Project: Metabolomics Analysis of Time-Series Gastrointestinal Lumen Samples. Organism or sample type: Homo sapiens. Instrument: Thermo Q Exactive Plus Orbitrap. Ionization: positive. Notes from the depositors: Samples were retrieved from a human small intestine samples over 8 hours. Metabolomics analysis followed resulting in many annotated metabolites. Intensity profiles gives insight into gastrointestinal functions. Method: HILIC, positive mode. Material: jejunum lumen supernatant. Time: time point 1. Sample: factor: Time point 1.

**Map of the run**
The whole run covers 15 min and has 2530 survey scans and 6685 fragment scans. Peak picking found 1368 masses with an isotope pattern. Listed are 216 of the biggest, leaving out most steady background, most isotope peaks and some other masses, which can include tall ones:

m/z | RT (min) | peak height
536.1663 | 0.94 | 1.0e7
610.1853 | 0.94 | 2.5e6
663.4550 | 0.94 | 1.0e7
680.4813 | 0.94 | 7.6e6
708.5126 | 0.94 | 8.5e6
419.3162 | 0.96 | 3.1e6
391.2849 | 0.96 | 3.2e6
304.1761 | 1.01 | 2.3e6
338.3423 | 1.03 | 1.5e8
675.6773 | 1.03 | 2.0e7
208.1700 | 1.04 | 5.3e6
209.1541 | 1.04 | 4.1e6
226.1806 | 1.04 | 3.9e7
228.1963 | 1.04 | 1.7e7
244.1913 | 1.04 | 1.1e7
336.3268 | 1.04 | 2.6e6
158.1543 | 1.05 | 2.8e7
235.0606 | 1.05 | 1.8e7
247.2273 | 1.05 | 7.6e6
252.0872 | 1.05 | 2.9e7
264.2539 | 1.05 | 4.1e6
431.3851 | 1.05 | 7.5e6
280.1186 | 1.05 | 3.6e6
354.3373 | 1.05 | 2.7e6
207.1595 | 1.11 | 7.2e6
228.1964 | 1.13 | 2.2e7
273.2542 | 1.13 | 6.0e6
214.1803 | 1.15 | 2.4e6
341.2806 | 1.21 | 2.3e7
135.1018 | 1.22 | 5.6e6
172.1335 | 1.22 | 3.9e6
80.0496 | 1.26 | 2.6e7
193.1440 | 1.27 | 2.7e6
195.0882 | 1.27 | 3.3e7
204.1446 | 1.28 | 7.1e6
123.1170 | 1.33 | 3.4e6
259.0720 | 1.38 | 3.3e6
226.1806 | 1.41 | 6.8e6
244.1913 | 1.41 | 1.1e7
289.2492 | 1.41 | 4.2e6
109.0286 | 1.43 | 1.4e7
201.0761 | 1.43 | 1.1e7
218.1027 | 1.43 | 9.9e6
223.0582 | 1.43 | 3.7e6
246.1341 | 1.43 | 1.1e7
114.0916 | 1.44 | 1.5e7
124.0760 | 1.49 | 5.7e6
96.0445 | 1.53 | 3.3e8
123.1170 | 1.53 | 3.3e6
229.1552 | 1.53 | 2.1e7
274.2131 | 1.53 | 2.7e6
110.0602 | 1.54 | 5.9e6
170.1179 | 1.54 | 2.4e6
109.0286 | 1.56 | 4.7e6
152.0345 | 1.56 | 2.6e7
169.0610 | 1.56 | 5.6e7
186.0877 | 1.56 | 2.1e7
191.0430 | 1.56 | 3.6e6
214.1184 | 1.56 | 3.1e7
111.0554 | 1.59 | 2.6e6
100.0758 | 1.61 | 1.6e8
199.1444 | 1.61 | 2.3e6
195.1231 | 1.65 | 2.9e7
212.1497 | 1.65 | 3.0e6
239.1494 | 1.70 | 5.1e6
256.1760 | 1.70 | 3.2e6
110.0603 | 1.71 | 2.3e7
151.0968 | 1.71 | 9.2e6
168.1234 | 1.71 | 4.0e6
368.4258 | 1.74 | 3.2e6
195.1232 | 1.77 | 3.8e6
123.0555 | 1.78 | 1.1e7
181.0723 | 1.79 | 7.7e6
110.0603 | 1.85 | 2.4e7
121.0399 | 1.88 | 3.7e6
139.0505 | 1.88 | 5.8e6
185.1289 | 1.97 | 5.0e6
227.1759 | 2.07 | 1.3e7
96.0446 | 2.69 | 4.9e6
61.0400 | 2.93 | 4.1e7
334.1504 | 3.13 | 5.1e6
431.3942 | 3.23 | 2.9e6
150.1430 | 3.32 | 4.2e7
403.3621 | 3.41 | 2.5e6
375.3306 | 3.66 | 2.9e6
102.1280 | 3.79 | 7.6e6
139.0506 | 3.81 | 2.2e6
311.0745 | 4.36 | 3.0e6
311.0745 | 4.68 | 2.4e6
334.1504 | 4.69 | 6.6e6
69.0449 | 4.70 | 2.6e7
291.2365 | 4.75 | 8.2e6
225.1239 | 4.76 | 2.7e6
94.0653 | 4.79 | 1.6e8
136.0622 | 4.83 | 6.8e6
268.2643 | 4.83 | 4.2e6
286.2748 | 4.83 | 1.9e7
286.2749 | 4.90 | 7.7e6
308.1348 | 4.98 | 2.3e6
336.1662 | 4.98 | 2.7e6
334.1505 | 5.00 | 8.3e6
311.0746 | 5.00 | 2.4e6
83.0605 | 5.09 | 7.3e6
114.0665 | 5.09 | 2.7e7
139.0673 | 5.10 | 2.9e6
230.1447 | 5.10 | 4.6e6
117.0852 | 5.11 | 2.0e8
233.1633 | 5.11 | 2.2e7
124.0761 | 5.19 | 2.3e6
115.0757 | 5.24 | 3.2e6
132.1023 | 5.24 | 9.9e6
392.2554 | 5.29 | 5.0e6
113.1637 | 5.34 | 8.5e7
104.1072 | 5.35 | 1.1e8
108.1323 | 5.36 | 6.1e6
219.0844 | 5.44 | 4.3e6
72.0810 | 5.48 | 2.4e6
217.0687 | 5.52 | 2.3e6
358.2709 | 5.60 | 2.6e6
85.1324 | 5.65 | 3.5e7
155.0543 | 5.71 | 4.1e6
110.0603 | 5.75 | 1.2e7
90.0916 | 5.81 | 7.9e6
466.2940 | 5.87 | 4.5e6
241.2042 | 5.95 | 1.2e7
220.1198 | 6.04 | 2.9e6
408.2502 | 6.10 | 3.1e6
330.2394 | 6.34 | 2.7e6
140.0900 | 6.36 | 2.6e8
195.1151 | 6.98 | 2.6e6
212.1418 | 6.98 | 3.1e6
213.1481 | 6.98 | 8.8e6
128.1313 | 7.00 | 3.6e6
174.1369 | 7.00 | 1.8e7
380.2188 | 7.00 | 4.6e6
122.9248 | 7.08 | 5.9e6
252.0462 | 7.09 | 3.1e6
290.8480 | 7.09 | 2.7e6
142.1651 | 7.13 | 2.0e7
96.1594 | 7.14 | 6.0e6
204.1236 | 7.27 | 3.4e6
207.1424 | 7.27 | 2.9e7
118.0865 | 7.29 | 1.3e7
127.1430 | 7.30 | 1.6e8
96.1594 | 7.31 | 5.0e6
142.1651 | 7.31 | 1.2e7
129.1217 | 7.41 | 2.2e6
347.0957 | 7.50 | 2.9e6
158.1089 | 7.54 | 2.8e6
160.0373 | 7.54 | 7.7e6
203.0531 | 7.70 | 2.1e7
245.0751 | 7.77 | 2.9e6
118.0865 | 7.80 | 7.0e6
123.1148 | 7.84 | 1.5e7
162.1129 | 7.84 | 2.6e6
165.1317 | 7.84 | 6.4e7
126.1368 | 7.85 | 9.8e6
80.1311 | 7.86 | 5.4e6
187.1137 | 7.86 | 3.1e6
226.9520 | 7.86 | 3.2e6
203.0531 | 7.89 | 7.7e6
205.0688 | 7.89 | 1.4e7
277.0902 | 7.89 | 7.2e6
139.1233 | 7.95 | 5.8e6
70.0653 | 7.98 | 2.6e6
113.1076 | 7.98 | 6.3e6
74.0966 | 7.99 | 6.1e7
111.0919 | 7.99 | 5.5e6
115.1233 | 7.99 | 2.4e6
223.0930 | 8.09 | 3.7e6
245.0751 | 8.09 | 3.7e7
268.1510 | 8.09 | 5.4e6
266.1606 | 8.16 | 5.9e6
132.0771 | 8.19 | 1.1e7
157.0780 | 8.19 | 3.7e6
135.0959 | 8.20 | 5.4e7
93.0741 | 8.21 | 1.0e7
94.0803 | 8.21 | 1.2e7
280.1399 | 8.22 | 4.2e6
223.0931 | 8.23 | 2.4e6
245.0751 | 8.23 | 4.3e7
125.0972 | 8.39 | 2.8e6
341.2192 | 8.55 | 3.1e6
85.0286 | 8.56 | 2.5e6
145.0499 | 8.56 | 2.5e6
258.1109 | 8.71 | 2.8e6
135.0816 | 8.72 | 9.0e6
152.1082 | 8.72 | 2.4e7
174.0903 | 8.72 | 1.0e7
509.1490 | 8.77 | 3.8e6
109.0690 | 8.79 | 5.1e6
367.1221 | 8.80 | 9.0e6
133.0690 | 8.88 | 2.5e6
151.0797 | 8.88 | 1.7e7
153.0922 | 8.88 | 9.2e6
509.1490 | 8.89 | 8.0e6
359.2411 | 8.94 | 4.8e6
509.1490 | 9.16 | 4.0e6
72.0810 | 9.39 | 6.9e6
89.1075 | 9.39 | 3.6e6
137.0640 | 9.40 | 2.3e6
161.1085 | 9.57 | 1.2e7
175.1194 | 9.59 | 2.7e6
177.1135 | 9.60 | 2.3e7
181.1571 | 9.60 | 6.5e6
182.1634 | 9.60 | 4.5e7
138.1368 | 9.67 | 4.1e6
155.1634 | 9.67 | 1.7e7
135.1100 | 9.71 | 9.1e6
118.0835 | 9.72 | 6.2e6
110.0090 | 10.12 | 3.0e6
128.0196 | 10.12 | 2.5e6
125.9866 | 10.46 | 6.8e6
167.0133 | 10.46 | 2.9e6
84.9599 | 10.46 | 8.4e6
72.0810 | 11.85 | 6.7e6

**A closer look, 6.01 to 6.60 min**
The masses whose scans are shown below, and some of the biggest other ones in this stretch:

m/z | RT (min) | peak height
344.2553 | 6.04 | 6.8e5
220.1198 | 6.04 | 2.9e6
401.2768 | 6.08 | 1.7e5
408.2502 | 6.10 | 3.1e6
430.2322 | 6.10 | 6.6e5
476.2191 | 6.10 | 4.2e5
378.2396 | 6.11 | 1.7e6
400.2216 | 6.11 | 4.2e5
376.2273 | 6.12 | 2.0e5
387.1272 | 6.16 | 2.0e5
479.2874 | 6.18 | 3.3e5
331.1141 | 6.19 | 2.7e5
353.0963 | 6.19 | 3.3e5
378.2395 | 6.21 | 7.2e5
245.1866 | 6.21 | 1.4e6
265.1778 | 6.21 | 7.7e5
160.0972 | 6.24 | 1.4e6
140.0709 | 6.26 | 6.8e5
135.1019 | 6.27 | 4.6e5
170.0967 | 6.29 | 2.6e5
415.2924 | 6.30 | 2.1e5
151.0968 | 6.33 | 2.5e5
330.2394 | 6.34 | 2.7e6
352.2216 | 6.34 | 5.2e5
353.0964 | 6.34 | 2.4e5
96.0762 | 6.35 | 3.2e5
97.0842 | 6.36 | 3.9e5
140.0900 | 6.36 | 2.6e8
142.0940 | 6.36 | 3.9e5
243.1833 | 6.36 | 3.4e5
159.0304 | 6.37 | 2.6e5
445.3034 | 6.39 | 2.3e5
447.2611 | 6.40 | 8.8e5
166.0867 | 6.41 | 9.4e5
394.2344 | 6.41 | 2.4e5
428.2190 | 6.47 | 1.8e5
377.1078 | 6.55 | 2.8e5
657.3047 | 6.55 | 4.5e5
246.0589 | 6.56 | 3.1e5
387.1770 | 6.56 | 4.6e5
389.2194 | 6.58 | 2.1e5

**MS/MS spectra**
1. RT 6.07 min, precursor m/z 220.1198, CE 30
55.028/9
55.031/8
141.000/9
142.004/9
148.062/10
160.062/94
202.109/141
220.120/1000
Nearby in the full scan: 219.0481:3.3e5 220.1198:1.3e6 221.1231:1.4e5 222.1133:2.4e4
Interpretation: Tentatively Zeatin, CC(=CCNc1nc[nH]c2ncnc1-2)CO (C10H13N5O, [M+H]+).
Candidates for C10H13N5O [M+H]+, with the chance of each:
0.61 Zeatin, CC(=CCNc1nc[nH]c2ncnc1-2)CO
0.39 other
Peaks:
220.120 = C10H14N5O+ (precursor)
202.109 = C10H12N5+ (H2O lost)
160.062 = C7H6N5+ (C3H8O lost)
148.062 = C6H6N5+ (C4H8O lost)

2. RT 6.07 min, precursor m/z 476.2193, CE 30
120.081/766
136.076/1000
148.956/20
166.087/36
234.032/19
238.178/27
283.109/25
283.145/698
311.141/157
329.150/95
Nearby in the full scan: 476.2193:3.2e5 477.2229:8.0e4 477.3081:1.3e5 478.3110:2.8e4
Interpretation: C27H30N3O5+; most likely C27H29N3O5 as [M+H]+. No structure assigned.
Candidates for C27H29N3O5 [M+H]+, with the chance of each:
0.49 Phe-Tyr-Phe, NC(Cc1ccccc1)C(=O)NC(Cc1ccc(O)cc1)C(=O)NC(Cc1ccccc1)C(=O)O
0.13 Tyr-Phe-Phe, NC(Cc1ccc(O)cc1)C(=O)NC(Cc1ccccc1)C(=O)NC(Cc1ccccc1)C(=O)O
0.11 Phe-Phe-Tyr, NC(Cc1ccccc1)C(=O)NC(Cc1ccccc1)C(=O)NC(Cc1ccc(O)cc1)C(=O)O
0.27 other
Peaks:
329.150 = C18H21N2O4+
283.145 = C17H19N2O2+
136.076 = C8H10NO+
120.081 = C8H10N+

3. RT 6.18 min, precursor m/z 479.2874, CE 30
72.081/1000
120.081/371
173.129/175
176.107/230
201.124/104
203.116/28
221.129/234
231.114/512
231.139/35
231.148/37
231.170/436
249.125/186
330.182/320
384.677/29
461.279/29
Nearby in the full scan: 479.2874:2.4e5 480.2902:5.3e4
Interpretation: Ion formula probably C24H39N4O6+.
Peaks:
330.182 = C18H24N3O3+
231.170 = C11H23N2O3+
231.114 = C13H15N2O2+
221.129 = C12H17N2O2+
201.124 = C9H17N2O3+
176.107 = C11H14NO+
173.129 = C8H17N2O2+
120.081 = C8H10N+
72.081 = C4H10N+

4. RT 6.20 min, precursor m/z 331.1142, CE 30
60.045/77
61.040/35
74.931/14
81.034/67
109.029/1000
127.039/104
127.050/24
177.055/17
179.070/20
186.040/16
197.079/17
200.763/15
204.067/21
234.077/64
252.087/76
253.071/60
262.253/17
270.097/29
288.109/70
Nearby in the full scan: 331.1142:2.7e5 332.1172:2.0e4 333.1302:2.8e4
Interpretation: Ion C13H19N2O8+; neutral C13H18N2O8, RDBE 6; structure open.
Peaks:
288.109 = C12H18NO7+ (HNCO lost)
253.071 = C12H13O6+ (CH6N2O2 lost)
252.087 = C12H14NO5+ (CH5NO3 lost)
234.077 = C12H12NO4+
127.039 = C6H7O3+
109.029 = C6H5O2+
81.034 = C5H5O+
60.045 = C2H6NO+

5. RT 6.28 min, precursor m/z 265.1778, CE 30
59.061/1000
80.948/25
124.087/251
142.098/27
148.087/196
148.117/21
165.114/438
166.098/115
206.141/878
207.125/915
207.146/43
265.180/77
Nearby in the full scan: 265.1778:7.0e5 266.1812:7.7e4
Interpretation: Ion formula probably C12H21N6O+. This ion alone may not settle the call.
Peaks:
265.180 = C12H21N6O+ (precursor)
207.125 = C10H15N4O+ (C2H6N2 lost)
206.141 = C10H16N5+ (C2H5NO lost)
166.098 = C8H12N3O+ (C4H9N3 lost)
165.114 = C8H13N4+
148.087 = C8H10N3+
124.087 = C6H10N3+
59.061 = C2H7N2+

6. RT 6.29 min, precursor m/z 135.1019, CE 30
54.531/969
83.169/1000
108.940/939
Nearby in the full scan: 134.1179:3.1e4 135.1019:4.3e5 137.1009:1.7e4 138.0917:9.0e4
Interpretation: Ion formula probably C6H15O3+. This scan alone may not settle the call. Much of the strong signal is not assigned to this ion.

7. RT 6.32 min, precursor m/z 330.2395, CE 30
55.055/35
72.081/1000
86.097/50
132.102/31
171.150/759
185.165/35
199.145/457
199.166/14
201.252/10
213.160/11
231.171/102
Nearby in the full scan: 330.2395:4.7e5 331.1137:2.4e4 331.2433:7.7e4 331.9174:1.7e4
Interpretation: C16H32N3O4+; most likely C16H31N3O4 as [M+H]+. No structure assigned.
Candidates for C16H31N3O4 [M+H]+, with the chance of each:
0.29 Val-Val-Leu, CC(C)CC(NC(=O)C(NC(=O)C(N)C(C)C)C(C)C)C(=O)O
0.18 Val-Val-Ile, CCC(C)C(NC(=O)C(NC(=O)C(N)C(C)C)C(C)C)C(=O)O
0.53 other
Peaks:
231.171 = C11H23N2O3+ (C5H9NO lost)
199.145 = C10H19N2O2+
171.150 = C9H19N2O+
86.097 = C5H12N+
72.081 = C4H10N+

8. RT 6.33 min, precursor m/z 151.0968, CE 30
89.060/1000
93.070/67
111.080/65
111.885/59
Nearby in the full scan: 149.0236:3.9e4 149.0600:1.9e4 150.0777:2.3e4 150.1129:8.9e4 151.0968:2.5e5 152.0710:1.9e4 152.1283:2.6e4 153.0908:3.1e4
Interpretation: C6H15O4+; most likely C6H14O4 as [M+H]+. No structure assigned.
Candidates for C6H14O4 [M+H]+, with the chance of each:
0.41 Triethylene glycol, OCCOCCOCCO
0.59 other
Peaks:
89.060 = C4H9O2+ (C2H6O2 lost)

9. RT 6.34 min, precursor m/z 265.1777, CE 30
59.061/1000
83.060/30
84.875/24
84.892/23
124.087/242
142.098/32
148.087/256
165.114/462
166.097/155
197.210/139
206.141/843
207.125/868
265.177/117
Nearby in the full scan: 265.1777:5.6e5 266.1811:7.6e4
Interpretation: Ion formula probably C12H21N6O+. This ion alone may not settle the call.
Peaks:
265.177 = C12H21N6O+ (precursor)
207.125 = C10H15N4O+ (C2H6N2 lost)
206.141 = C10H16N5+ (C2H5NO lost)
166.097 = C8H12N3O+ (C4H9N3 lost)
165.114 = C8H13N4+
148.087 = C8H10N3+
124.087 = C6H10N3+
59.061 = C2H7N2+

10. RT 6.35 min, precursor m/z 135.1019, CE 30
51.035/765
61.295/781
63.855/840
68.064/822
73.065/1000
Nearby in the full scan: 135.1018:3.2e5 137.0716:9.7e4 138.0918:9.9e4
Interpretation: C6H15O3+; most likely C6H14O3 as [M+H]+. No structure assigned. Much of the strong signal is not assigned to this ion.

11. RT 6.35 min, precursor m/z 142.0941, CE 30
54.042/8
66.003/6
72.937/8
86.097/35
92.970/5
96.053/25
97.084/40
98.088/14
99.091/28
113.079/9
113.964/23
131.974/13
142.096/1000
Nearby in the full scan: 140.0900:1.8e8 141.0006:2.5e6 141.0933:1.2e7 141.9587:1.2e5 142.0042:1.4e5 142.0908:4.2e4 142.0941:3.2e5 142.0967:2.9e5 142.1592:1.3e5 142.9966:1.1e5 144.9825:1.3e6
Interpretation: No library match. No formula scored well. Mass differences fit C2H6O to 96.053. The spectrum may be mixed.

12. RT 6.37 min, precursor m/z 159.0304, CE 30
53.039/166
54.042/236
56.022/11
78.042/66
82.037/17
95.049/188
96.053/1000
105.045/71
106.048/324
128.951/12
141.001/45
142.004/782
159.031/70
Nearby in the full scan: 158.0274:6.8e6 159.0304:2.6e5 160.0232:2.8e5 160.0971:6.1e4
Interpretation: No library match. No formula scored well. Mass differences fit NH3 to 142.004. By mass alone: 95.049 C6H7O+, 53.039 C4H5+.

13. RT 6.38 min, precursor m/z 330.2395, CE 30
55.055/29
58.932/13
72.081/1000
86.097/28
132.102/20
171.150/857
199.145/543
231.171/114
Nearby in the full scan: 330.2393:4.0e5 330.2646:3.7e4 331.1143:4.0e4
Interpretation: C16H32N3O4+; most likely C16H31N3O4 as [M+H]+. No structure assigned.
Candidates for C16H31N3O4 [M+H]+, with the chance of each:
0.29 Val-Val-Leu, CC(C)CC(NC(=O)C(NC(=O)C(N)C(C)C)C(C)C)C(=O)O
0.18 Val-Val-Ile, CCC(C)C(NC(=O)C(NC(=O)C(N)C(C)C)C(C)C)C(=O)O
0.53 other
Peaks:
231.171 = C11H23N2O3+ (C5H9NO lost)
199.145 = C10H19N2O2+
171.150 = C9H19N2O+
72.081 = C4H10N+

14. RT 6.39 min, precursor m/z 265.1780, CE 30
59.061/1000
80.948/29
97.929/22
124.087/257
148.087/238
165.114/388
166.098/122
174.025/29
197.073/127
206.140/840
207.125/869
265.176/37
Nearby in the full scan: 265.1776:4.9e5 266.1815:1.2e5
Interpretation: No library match. Candidate ion formulas, none certain: C12H21N6O+, score 0.64. If right, neutral C12H20N6O, [M+H]+. If C12H21N6O+: peaks explained: 207.125 C10H15N4O+, 206.140 C10H16N5+, 166.098 C8H12N3O+, 165.114 C8H13N4+, 148.087 C8H10N3+, 124.087 C6H10N3+, 59.061 C2H7N2+.

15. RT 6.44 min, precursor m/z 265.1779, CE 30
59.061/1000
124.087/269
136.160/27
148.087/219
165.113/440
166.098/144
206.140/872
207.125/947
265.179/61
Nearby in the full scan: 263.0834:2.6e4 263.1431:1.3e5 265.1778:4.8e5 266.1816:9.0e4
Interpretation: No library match. Candidate ion formulas, none certain: C12H21N6O+, score 0.64. If right, neutral C12H20N6O, [M+H]+. If C12H21N6O+: peaks explained: 207.125 C10H15N4O+, 206.140 C10H16N5+, 166.098 C8H12N3O+, 165.113 C8H13N4+, 148.087 C8H10N3+, 124.087 C6H10N3+, 59.061 C2H7N2+.

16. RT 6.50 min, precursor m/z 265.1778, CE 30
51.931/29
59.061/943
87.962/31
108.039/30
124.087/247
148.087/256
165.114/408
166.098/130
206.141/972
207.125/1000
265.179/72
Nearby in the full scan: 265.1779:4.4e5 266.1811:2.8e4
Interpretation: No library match. Candidate ion formulas, none certain: C12H21N6O+, score 0.64. If right, neutral C12H20N6O, [M+H]+. If C12H21N6O+: assigned product ions: 207.125 C10H15N4O+, 206.141 C10H16N5+, 166.098 C8H12N3O+, 165.114 C8H13N4+, 148.087 C8H10N3+, 124.087 C6H10N3+, 59.061 C2H7N2+.

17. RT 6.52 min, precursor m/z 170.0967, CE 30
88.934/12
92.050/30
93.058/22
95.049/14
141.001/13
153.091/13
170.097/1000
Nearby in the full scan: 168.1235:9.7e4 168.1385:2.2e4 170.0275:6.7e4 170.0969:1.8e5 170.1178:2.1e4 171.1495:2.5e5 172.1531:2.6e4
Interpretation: The ion is C12H12N+. Likely class: Benzene and substituted derivatives.
Peaks:
170.097 = C12H12N+ (precursor)
93.058 = C6H7N+•
92.050 = C6H6N+ (C6H6 lost)

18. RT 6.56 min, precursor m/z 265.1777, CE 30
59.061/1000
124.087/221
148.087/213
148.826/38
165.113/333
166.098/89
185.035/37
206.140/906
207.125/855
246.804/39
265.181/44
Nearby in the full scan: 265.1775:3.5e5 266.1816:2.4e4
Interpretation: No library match. Candidate ion formulas, none certain: C12H21N6O+, score 0.61. If right, neutral C12H20N6O, [M+H]+. If C12H21N6O+: peaks explained: 207.125 C10H15N4O+, 206.140 C10H16N5+, 166.098 C8H12N3O+, 165.113 C8H13N4+, 148.087 C8H10N3+, 124.087 C6H10N3+, 59.061 C2H7N2+.

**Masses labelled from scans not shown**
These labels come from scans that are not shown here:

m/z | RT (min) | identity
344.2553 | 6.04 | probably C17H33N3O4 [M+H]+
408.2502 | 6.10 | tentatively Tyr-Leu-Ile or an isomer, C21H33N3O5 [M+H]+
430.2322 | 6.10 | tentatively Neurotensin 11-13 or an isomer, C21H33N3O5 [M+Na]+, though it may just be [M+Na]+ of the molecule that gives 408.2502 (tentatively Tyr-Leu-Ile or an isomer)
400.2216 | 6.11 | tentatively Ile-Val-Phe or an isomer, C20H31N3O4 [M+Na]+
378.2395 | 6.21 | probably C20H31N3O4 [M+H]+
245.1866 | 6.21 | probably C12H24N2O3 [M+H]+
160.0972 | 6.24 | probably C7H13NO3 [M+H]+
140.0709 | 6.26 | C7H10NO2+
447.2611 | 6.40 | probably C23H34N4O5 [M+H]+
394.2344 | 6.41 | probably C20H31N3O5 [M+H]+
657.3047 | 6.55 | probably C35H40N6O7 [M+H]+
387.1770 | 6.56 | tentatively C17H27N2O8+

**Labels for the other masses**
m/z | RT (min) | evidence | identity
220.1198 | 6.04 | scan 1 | tentatively Zeatin, C10H13N5O [M+H]+
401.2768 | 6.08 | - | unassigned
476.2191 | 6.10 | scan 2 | probably C27H29N3O5 [M+H]+
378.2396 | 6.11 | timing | probably [M+H]+ of the molecule that gives 400.2216 (tentatively Ile-Val-Phe or an isomer)
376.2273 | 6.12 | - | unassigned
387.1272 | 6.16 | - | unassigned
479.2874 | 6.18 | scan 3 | tentatively C24H39N4O6+
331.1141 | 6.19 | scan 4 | C13H19N2O8+
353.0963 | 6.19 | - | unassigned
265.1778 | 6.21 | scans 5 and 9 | tentatively C12H21N6O+
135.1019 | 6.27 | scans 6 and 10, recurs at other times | probably C6H14O3 [M+H]+ (the spectrum may be mixed) (perhaps background, or a peak's tail)
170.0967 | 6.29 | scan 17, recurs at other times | C12H12N+ (perhaps background, or a peak's tail)
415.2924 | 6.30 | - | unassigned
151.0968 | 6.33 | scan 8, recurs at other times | probably C6H14O4 [M+H]+ (perhaps background, or a peak's tail)
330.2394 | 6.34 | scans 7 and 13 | probably C16H31N3O4 [M+H]+
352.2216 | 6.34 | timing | probably [M+Na]+ of the molecule that gives 330.2394 (C16H31N3O4)
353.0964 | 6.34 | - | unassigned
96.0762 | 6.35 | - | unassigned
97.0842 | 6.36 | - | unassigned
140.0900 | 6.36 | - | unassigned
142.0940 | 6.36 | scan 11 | unassigned
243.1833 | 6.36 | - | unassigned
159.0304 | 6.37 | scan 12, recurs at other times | unassigned (perhaps background, or a peak's tail)
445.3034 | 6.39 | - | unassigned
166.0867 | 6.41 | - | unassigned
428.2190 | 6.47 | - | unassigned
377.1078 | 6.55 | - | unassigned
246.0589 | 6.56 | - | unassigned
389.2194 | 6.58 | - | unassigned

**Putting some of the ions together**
- At 6.11 min, 2 masses probably come from one molecule, tentatively Ile-Val-Phe or an isomer (C20H31N3O4): 400.2216 [M+Na]+ and 378.2396 [M+H]+.
- At 6.34 min, 2 masses probably come from one molecule, C16H31N3O4: 330.2394 [M+H]+ and 352.2216 [M+Na]+.